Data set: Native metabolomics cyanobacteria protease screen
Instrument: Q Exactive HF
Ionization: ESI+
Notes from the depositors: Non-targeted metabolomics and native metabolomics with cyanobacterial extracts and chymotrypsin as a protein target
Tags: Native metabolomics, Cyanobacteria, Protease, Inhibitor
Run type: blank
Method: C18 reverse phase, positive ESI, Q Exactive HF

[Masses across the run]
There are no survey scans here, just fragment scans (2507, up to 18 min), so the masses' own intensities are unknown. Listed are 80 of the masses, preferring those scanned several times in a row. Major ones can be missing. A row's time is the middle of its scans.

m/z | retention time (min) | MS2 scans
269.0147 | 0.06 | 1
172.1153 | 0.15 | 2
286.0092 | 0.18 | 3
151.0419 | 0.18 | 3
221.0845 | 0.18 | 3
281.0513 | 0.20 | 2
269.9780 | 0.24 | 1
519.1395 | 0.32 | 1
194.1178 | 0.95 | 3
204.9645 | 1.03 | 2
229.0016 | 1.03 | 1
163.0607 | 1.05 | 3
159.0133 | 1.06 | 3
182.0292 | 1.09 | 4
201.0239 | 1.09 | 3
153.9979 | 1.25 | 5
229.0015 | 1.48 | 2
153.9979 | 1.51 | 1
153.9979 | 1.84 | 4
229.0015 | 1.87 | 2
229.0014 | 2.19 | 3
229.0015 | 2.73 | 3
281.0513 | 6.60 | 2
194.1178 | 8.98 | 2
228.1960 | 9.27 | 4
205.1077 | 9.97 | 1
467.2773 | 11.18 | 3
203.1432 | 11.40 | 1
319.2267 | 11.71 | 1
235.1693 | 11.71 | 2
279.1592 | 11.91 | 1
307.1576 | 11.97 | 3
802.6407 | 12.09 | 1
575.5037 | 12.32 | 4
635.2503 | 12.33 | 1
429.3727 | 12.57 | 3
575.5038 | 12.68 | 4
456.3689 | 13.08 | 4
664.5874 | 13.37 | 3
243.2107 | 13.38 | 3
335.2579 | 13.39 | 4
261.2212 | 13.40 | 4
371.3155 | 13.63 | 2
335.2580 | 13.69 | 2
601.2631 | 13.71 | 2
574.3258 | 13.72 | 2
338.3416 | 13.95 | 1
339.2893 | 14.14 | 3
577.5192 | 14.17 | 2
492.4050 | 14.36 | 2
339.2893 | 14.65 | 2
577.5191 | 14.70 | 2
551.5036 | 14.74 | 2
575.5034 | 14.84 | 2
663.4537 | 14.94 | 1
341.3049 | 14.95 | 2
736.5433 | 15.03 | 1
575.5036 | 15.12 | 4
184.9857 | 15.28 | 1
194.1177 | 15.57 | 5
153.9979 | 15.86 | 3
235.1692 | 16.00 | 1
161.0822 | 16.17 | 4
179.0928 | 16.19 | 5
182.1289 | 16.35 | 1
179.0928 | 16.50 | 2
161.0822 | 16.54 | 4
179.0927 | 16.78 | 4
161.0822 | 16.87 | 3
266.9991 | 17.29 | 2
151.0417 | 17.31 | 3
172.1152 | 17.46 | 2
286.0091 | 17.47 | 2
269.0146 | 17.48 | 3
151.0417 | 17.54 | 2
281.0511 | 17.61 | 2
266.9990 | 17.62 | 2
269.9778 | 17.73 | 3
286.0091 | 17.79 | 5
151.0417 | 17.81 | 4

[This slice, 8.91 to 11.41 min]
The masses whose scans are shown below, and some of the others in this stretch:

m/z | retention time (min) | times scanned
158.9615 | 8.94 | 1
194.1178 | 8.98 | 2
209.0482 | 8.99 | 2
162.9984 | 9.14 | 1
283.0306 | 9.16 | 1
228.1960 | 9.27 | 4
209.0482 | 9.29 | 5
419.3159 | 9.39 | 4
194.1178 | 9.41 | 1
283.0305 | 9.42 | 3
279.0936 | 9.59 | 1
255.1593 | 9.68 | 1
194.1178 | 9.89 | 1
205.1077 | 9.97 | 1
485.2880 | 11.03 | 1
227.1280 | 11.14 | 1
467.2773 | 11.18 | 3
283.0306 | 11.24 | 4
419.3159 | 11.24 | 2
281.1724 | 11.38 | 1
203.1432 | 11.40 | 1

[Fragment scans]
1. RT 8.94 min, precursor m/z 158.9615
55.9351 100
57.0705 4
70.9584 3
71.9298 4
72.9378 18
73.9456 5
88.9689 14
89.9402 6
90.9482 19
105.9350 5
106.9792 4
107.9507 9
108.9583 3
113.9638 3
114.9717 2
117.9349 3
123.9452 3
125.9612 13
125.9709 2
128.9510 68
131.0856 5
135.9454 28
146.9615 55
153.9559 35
Reads as salt cluster ion. (p = 0.80)

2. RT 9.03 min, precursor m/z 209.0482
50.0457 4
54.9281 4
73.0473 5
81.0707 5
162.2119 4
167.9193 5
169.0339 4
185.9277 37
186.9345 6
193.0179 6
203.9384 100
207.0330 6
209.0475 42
Reads as inorganic or metal-containing ion. (p = 0.80)

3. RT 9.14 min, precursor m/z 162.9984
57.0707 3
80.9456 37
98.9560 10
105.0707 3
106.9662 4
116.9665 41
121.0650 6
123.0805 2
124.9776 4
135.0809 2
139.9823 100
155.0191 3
Reads as inorganic or metal-containing ion. (p = 0.80)

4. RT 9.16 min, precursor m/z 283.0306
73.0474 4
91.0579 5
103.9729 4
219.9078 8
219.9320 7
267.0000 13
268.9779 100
Reads as inorganic or metal-containing ion. (p = 0.80)

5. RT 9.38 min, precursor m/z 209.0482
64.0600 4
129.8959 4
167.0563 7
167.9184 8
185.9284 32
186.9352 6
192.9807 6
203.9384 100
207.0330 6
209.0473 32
Reads as inorganic or metal-containing ion. (p = 0.80)

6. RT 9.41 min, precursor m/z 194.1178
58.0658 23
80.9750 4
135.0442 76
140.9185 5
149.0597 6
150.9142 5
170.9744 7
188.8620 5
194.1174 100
Tentatively (4-carboxyphenyl)methyl-trimethylazanium, C[N+](C)(C)Cc1ccc(C(=O)O)cc1 or a related isomer (C11H16NO2, [M]+). (p = 0.52).
Assigned peaks: 58.0658 = C3H8N+; 135.0442 = C8H7O2+; 149.0597 = C9H9O2+; 194.1174 = C11H16NO2+ (precursor)
Chance of each structure for C11H16NO2 [M]+: (4-carboxyphenyl)methyl-trimethylazanium, C[N+](C)(C)Cc1ccc(C(=O)O)cc1 0.34; (3-carboxyphenyl)methyl-trimethylazanium, C[N+](C)(C)Cc1cccc(C(=O)O)c1 0.06; none of these 0.60

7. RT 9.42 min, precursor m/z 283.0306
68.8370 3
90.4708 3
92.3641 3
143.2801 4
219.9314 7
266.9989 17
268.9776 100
Reads as inorganic or metal-containing ion. This scan alone may not settle the call. (p = 0.78)

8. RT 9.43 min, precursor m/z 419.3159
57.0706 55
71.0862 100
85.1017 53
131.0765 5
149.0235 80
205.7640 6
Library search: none. No formula scored well. Low-mass fragments fit 149.0235 C8H5O3+, 85.1017 C6H13+, 71.0862 C5H11+, 57.0706 C4H9+. Possible markers: 149.0235 (phthalate).

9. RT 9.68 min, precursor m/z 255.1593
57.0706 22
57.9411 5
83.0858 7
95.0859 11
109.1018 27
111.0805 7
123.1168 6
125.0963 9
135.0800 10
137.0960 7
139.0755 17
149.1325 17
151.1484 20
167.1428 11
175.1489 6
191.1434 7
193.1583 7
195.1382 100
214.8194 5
C14H23O4+; most likely C14H22O4 as [M+H]+. No structure assigned. (p = 0.90).
Assigned peaks: 57.0706 = C4H9+; 83.0858 = C6H11+; 95.0859 = C7H11+; 109.1018 = C8H13+; 111.0805 = C7H11O+; 123.1168 = C9H15+; 125.0963 = C8H13O+; 135.0800 = C9H11O+; 137.0960 = C9H13O+; 139.0755 = C8H11O2+; 149.1325 = C11H17+; 151.1484 = C11H19+; 167.1428 = C11H19O+; 175.1489 = C13H19+; 191.1434 = C13H19O+; 195.1382 = C12H19O2+

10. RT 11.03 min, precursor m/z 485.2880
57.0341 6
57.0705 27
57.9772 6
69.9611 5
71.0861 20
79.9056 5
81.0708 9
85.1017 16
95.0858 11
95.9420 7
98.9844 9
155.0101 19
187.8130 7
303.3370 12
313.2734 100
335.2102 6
Composition C22H46O9P+; not identified further.

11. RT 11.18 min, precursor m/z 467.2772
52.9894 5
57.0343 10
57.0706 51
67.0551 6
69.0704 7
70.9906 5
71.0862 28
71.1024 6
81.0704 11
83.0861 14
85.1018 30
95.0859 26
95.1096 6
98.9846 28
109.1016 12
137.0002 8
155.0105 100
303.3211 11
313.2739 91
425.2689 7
Ion formula probably C22H44O8P+. (p = 0.68).
Assigned peaks: 57.0343 = C3H5O+; 57.0706 = C4H9+; 67.0551 = C5H7+; 69.0704 = C5H9+; 71.0862 = C5H11+; 81.0704 = C6H9+; 83.0861 = C6H11+; 85.1018 = C6H13+; 95.0859 = C7H11+; 98.9846 = H4O4P+; 109.1016 = C8H13+; 137.0002 = C3H6O4P+; 155.0105 = C3H8O5P+; 313.2739 = C19H37O3+; 425.2689 = C20H42O7P+

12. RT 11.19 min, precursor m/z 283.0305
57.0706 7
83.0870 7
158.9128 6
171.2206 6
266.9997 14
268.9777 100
Reads as inorganic or metal-containing ion. This scan alone may not settle the call. (p = 0.78)

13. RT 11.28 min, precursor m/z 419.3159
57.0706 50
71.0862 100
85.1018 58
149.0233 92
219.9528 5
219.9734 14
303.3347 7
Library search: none. No formula scored well. Low-mass fragments fit 85.1018 C6H13+, 71.0862 C5H11+.

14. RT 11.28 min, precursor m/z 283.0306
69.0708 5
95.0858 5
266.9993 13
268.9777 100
Reads as inorganic or metal-containing ion. This scan alone may not settle the call. (p = 0.78)

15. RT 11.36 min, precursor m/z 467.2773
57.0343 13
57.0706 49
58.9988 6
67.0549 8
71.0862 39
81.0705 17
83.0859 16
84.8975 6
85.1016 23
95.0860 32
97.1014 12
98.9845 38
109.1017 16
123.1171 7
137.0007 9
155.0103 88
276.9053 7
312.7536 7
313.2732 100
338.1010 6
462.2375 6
Ion formula probably C22H44O8P+. (p = 0.68).
Assigned peaks: 57.0343 = C3H5O+; 57.0706 = C4H9+; 67.0549 = C5H7+; 71.0862 = C5H11+; 81.0705 = C6H9+; 83.0859 = C6H11+; 85.1016 = C6H13+; 95.0860 = C7H11+; 97.1014 = C7H13+; 98.9845 = H4O4P+; 109.1017 = C8H13+; 123.1171 = C9H15+; 137.0007 = C3H6O4P+; 155.0103 = C3H8O5P+

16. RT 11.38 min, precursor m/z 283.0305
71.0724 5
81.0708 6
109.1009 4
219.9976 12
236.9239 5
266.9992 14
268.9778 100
Reads as inorganic or metal-containing ion. This scan alone may not settle the call. (p = 0.78)

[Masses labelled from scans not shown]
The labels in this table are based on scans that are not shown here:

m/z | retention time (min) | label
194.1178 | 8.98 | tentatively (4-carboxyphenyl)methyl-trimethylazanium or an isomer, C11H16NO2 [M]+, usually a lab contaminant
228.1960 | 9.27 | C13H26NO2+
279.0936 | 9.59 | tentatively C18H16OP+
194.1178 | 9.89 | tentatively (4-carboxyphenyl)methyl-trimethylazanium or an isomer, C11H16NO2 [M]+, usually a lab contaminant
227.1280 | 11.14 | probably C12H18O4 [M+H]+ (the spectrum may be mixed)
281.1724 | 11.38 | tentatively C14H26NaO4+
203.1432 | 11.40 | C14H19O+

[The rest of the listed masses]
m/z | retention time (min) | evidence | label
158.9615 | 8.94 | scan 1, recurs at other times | probably a salt cluster ion (perhaps background, or a peak's tail)
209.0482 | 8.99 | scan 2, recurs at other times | probably an inorganic or metal-containing ion (perhaps background, or a peak's tail)
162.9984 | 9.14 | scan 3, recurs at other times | probably an inorganic or metal-containing ion (perhaps background, or a peak's tail)
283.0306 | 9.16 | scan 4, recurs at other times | probably an inorganic or metal-containing ion (perhaps background, or a peak's tail)
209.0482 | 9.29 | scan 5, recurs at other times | probably an inorganic or metal-containing ion (perhaps background, or a peak's tail)
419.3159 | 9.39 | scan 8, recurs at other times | not assigned (perhaps background, or a peak's tail)
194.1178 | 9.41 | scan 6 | tentatively (4-carboxyphenyl)methyl-trimethylazanium or an isomer, C11H16NO2 [M]+, usually a lab contaminant
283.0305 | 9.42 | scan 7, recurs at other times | probably an inorganic or metal-containing ion (perhaps background, or a peak's tail)
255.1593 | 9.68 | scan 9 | probably C14H22O4 [M+H]+
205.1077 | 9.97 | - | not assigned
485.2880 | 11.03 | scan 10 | probably C22H46O9P+
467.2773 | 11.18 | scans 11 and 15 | tentatively C22H44O8P+
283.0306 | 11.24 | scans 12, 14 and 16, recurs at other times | probably an inorganic or metal-containing ion (perhaps background, or a peak's tail)
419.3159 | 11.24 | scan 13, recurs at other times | not assigned (perhaps background, or a peak's tail)